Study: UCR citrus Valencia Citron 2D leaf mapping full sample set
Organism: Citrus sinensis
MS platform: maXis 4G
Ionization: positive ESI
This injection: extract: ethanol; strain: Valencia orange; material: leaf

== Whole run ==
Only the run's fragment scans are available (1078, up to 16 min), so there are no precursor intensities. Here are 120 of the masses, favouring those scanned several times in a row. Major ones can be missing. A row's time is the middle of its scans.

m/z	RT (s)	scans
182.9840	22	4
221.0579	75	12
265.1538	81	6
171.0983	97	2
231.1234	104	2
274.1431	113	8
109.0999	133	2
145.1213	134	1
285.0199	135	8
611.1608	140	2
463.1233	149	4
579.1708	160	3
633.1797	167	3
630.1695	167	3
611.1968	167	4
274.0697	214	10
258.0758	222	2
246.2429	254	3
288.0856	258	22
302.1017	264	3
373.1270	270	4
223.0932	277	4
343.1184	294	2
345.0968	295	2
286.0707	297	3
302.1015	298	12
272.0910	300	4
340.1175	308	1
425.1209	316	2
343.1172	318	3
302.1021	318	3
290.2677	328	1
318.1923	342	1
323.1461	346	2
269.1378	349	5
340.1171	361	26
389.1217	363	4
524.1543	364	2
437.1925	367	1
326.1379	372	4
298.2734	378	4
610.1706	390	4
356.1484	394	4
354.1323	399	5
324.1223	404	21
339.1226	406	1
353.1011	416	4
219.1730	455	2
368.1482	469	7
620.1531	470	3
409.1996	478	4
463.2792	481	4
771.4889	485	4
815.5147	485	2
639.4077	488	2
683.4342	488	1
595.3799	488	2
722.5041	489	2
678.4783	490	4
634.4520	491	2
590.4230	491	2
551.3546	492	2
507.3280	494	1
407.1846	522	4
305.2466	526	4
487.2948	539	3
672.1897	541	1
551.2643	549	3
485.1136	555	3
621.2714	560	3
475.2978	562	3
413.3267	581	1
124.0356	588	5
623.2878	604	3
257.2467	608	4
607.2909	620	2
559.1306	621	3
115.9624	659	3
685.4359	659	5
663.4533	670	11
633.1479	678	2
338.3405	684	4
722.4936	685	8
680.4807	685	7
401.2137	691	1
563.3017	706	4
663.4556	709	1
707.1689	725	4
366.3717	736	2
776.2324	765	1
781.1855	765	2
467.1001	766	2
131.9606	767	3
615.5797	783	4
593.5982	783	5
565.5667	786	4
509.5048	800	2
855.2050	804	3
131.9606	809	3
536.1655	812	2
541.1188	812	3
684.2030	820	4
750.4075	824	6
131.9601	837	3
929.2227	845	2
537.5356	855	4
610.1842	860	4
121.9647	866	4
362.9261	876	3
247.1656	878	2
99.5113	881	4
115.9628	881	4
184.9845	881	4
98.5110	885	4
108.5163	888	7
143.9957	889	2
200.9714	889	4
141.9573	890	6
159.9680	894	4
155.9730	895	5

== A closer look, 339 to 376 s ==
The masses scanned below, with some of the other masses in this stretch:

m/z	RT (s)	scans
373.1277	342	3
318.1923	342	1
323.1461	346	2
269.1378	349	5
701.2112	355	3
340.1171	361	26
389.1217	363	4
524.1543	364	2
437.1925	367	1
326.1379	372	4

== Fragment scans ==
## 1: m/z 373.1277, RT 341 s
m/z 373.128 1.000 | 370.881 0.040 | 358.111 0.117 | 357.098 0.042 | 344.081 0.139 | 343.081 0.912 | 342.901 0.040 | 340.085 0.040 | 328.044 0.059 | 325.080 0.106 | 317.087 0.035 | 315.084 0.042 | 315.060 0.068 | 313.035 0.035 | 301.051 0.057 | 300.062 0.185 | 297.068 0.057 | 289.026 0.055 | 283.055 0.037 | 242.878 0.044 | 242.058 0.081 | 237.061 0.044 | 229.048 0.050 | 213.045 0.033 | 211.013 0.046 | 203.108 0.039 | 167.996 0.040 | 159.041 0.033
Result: C20H21O7+; most likely C20H20O7 as [M+H]+. No structure assigned.
Peak formulas, by exact mass:
  373.128 C20H21O7+ precursor
  357.098 C19H17O7+
  343.081 C18H15O7+
  315.084 C17H15O6+
  229.048 C13H9O4+

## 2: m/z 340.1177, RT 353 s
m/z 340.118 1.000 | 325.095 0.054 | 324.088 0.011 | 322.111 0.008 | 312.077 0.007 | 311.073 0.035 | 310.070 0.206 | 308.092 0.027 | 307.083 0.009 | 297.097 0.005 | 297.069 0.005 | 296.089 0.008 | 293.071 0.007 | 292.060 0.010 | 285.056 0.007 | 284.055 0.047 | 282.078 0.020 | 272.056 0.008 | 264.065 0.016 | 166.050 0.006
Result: Composition C19H18NO5+; not identified further.
Peak formulas, by exact mass:
  340.118 C19H18NO5+ precursor
  324.088 C18H14NO5+
  310.070 C17H12NO5+
  308.092 C18H14NO4+
  292.060 C17H10NO4+
  284.055 C15H10NO5+
  264.065 C16H10NO3+

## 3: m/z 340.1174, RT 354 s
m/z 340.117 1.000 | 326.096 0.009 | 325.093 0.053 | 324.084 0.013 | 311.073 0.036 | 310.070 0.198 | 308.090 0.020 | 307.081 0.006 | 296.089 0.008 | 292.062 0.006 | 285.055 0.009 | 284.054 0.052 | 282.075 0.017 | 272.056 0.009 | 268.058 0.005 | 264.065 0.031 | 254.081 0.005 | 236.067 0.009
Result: C19H18NO5+; most likely C19H17NO5 as [M+H]+. No structure assigned. Likely class: Quinolines and derivatives.
Peak formulas, by exact mass:
  340.117 C19H18NO5+ precursor
  324.084 C18H14NO5+
  310.070 C17H12NO5+
  308.090 C18H14NO4+
  284.054 C15H10NO5+
  282.075 C16H12NO4+
  272.056 C14H10NO5+
  264.065 C16H10NO3+
Candidates for C19H17NO5 [M+H]+, with the chance of each:
  COc1c(O)ccc2c(=O)c3c(O)cc4c(c3[nH]c12)C=CC(C)(C)O4 0.20
  Citracridone III, Cn1c2c(O)c(O)ccc2c(=O)c2c(O)cc3c(c21)C=CC(C)(C)O3 0.05
  none of these 0.75

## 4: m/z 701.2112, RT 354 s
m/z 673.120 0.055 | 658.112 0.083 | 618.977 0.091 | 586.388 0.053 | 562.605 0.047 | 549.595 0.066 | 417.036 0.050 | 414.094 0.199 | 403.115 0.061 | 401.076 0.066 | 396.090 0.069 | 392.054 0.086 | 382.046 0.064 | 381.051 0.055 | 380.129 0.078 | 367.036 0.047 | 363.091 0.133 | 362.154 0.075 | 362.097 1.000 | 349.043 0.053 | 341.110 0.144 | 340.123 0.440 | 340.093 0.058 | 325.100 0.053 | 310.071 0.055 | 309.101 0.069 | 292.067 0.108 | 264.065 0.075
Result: C38H34N2NaO10+; most likely C19H17NO5 as [2M+Na]+. No structure assigned. This ion alone may not settle the call.
Peak formulas, by exact mass:
  292.067 C10H14NO9+
  264.065 C16H10NO3+

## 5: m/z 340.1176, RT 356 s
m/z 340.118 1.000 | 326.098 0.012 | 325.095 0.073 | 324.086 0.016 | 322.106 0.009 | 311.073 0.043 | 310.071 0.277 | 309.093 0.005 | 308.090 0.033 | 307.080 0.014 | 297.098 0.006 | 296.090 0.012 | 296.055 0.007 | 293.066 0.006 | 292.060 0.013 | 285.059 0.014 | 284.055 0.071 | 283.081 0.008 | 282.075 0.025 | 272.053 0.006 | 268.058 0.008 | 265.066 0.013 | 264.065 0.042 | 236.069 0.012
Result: Composition C19H18NO5+; not identified further.
Peak formulas, by exact mass:
  340.118 C19H18NO5+ precursor
  324.086 C18H14NO5+
  310.071 C17H12NO5+
  308.090 C18H14NO4+
  296.090 C17H14NO4+
  292.060 C17H10NO4+
  284.055 C15H10NO5+
  282.075 C16H12NO4+
  264.065 C16H10NO3+
  236.069 C15H10NO2+

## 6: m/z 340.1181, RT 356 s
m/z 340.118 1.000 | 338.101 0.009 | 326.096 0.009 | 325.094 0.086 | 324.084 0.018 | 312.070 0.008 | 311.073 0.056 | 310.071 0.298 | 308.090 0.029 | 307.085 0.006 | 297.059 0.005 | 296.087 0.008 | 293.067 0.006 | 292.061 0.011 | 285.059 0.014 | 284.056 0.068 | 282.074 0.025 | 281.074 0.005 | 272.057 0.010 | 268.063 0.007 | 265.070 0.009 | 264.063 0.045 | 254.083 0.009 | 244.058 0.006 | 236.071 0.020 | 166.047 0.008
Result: C19H18NO5+; most likely C19H17NO5 as [M+H]+. No structure assigned.
Peak formulas, by exact mass:
  340.118 C19H18NO5+ precursor
  324.084 C18H14NO5+
  310.071 C17H12NO5+
  308.090 C18H14NO4+
  284.056 C15H10NO5+
  282.074 C16H12NO4+
  264.063 C16H10NO3+
  236.071 C15H10NO2+
Candidates for C19H17NO5 [M+H]+, with the chance of each:
  COc1c(O)ccc2c(=O)c3c(O)cc4c(c3[nH]c12)C=CC(C)(C)O4 0.20
  Citracridone III, Cn1c2c(O)c(O)ccc2c(=O)c2c(O)cc3c(c21)C=CC(C)(C)O3 0.05
  none of these 0.75

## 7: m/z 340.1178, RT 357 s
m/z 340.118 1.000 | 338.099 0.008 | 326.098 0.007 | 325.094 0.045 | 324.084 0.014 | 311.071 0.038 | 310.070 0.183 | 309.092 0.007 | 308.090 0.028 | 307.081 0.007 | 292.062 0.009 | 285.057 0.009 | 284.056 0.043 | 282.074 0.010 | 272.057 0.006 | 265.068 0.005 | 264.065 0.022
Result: C19H18NO5+; most likely C19H17NO5 as [M+H]+. No structure assigned. Likely class: Quinolines and derivatives.
Peak formulas, by exact mass:
  340.118 C19H18NO5+ precursor
  324.084 C18H14NO5+
  310.070 C17H12NO5+
  308.090 C18H14NO4+
  284.056 C15H10NO5+
  282.074 C16H12NO4+
  264.065 C16H10NO3+
Candidates for C19H17NO5 [M+H]+, with the chance of each:
  COc1c(O)ccc2c(=O)c3c(O)cc4c(c3[nH]c12)C=CC(C)(C)O4 0.20
  Citracridone III, Cn1c2c(O)c(O)ccc2c(=O)c2c(O)cc3c(c21)C=CC(C)(C)O3 0.05
  none of these 0.75

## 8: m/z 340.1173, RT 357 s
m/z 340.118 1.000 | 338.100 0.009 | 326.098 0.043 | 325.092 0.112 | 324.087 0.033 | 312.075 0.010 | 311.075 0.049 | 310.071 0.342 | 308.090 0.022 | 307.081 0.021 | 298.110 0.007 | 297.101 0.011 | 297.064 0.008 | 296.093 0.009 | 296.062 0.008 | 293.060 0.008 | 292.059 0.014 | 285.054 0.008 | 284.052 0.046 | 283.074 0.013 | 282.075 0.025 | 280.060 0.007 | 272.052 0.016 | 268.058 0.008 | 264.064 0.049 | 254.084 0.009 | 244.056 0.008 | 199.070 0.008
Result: C19H18NO5+; most likely C19H17NO5 as [M+H]+. No structure assigned.
Peak formulas, by exact mass:
  340.118 C19H18NO5+ precursor
  324.087 C18H14NO5+
  310.071 C17H12NO5+
  308.090 C18H14NO4+
  292.059 C17H10NO4+
  282.075 C16H12NO4+
  264.064 C16H10NO3+
Candidates for C19H17NO5 [M+H]+, with the chance of each:
  COc1c(O)ccc2c(=O)c3c(O)cc4c(c3[nH]c12)C=CC(C)(C)O4 0.20
  Citracridone III, Cn1c2c(O)c(O)ccc2c(=O)c2c(O)cc3c(c21)C=CC(C)(C)O3 0.05
  none of these 0.75

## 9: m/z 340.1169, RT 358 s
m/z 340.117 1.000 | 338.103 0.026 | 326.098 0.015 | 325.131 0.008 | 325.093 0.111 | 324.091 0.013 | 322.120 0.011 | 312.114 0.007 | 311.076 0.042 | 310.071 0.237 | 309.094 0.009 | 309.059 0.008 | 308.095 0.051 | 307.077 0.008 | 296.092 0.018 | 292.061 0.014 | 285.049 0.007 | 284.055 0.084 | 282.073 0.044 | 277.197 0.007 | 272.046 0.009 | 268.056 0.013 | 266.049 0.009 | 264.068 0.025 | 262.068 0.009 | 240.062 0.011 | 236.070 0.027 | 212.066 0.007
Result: C19H18NO5+; most likely C19H17NO5 as [M+H]+. No structure assigned.
Peak formulas, by exact mass:
  340.117 C19H18NO5+ precursor
  310.071 C17H12NO5+
  296.092 C17H14NO4+
  292.061 C17H10NO4+
  284.055 C15H10NO5+
  236.070 C15H10NO2+
Candidates for C19H17NO5 [M+H]+, with the chance of each:
  COc1c(O)ccc2c(=O)c3c(O)cc4c(c3[nH]c12)C=CC(C)(C)O4 0.20
  Citracridone III, Cn1c2c(O)c(O)ccc2c(=O)c2c(O)cc3c(c21)C=CC(C)(C)O3 0.05
  none of these 0.75

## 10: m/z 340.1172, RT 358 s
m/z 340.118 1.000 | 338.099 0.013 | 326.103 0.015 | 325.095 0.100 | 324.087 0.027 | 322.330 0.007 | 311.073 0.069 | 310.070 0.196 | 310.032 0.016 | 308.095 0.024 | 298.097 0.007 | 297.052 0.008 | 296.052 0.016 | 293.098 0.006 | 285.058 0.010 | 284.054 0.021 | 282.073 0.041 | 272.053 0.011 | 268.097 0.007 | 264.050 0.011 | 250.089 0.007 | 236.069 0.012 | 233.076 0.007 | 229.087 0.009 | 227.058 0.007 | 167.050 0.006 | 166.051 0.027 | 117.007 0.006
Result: C19H18NO5+; most likely C19H17NO5 as [M+H]+. No structure assigned.
Peak formulas, by exact mass:
  340.118 C19H18NO5+ precursor
  326.103 C18H16NO5+
  324.087 C18H14NO5+
  310.070 C17H12NO5+
  296.052 C16H10NO5+
  284.054 C15H10NO5+
  282.073 C16H12NO4+
  272.053 C14H10NO5+
  236.069 C15H10NO2+
Candidates for C19H17NO5 [M+H]+, with the chance of each:
  COc1c(O)ccc2c(=O)c3c(O)cc4c(c3[nH]c12)C=CC(C)(C)O4 0.20
  Citracridone III, Cn1c2c(O)c(O)ccc2c(=O)c2c(O)cc3c(c21)C=CC(C)(C)O3 0.05
  none of these 0.75

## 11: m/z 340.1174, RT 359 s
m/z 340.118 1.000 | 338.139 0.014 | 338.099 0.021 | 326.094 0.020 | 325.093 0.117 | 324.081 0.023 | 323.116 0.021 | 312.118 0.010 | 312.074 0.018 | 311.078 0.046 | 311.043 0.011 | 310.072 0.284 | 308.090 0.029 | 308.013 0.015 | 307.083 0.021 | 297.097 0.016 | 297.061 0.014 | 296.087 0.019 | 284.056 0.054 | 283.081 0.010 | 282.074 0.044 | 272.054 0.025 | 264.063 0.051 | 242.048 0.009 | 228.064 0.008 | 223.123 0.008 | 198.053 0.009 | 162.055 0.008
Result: C19H18NO5+; most likely C19H17NO5 as [M+H]+. No structure assigned.
Peak formulas, by exact mass:
  340.118 C19H18NO5+ precursor
  310.072 C17H12NO5+
  308.090 C18H14NO4+
  284.056 C15H10NO5+
  282.074 C16H12NO4+
  272.054 C14H10NO5+
  264.063 C16H10NO3+
Candidates for C19H17NO5 [M+H]+, with the chance of each:
  COc1c(O)ccc2c(=O)c3c(O)cc4c(c3[nH]c12)C=CC(C)(C)O4 0.20
  Citracridone III, Cn1c2c(O)c(O)ccc2c(=O)c2c(O)cc3c(c21)C=CC(C)(C)O3 0.05
  none of these 0.75

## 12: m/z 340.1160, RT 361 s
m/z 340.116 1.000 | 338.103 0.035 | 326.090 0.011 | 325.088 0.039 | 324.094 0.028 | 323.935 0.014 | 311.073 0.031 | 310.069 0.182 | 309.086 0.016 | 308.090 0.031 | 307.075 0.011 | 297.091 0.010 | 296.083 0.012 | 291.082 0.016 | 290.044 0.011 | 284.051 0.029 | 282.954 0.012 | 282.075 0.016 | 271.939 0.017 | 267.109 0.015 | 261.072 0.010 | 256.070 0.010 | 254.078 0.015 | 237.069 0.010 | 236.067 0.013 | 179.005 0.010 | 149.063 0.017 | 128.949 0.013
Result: Ion formula probably C19H18NO5+. A better scan would help confirm this.
Peak formulas, by exact mass:
  340.116 C19H18NO5+ precursor
  310.069 C17H12NO5+
  308.090 C18H14NO4+
  282.075 C16H12NO4+

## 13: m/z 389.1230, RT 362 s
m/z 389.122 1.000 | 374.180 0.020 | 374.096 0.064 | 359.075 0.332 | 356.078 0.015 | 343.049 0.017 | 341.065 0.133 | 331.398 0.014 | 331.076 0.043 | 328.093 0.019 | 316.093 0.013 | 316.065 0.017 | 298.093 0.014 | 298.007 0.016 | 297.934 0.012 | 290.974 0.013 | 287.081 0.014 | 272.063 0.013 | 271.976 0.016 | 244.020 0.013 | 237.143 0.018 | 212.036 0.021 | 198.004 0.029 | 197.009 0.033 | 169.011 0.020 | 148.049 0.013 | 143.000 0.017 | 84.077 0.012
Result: C20H21O8+; most likely C20H20O8 as [M+H]+. No structure assigned. Likely class: Flavonoids.
Peak formulas, by exact mass:
  389.122 C20H21O8+ precursor
  359.075 C18H15O8+
  341.065 C18H13O7+

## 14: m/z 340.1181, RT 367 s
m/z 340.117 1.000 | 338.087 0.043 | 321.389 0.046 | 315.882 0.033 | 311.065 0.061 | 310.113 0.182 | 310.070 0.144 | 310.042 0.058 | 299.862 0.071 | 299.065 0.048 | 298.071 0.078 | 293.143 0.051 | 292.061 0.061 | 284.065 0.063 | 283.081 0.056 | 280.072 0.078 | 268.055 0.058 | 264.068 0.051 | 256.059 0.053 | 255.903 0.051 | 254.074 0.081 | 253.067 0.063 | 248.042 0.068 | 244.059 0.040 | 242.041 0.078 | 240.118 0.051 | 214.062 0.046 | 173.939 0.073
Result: Ion formula probably C19H18NO5+. A better scan would help confirm this.

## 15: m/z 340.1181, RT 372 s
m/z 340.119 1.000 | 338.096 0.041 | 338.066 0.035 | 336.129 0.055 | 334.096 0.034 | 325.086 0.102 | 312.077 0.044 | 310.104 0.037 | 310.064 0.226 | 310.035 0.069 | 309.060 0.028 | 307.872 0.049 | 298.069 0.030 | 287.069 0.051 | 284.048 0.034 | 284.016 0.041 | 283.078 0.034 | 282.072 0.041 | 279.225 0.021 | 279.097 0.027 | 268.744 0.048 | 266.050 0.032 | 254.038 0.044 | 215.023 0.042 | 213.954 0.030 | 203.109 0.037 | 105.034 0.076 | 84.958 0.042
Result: Ion formula probably C19H18NO5+. A better scan would help confirm this.

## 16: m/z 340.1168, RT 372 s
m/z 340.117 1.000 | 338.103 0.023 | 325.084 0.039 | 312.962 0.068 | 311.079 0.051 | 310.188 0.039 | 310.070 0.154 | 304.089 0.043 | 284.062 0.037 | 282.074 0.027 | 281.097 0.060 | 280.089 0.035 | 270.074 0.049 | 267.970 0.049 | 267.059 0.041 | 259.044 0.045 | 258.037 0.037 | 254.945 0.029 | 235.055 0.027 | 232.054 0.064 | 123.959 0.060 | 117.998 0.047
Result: Ion formula probably C19H18NO5+. A better scan would help confirm this.

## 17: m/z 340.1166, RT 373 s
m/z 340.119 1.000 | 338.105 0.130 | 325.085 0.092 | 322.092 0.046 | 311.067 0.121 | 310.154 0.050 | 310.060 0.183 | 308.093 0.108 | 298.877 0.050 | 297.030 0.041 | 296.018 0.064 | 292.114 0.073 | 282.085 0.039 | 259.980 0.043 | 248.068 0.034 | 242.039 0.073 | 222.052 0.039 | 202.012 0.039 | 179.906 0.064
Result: Ion formula probably C19H18NO5+. A better scan would help confirm this.

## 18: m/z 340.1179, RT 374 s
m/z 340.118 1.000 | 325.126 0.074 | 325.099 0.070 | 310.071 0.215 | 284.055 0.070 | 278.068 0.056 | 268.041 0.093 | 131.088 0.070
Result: Ion formula probably C19H18NO5+. A better scan would help confirm this.

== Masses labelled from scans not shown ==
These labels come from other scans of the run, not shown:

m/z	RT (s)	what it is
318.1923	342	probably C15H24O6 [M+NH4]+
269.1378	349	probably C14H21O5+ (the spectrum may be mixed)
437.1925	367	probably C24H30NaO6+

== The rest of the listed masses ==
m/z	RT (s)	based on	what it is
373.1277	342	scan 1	probably C20H20O7 [M+H]+
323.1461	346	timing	probably [M+Na]+ of the molecule that gives 318.1923 (C15H24O6)
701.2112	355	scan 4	probably C19H17NO5 [2M+Na]+
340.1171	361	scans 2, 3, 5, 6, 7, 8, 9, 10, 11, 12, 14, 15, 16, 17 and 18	probably C19H17NO5 [M+H]+
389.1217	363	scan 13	probably C20H20O8 [M+H]+
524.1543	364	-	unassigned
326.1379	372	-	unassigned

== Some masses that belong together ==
- At 342 s, 2 masses probably come from one molecule, C15H24O6: 318.1923 [M+NH4]+ and 323.1461 [M+Na]+.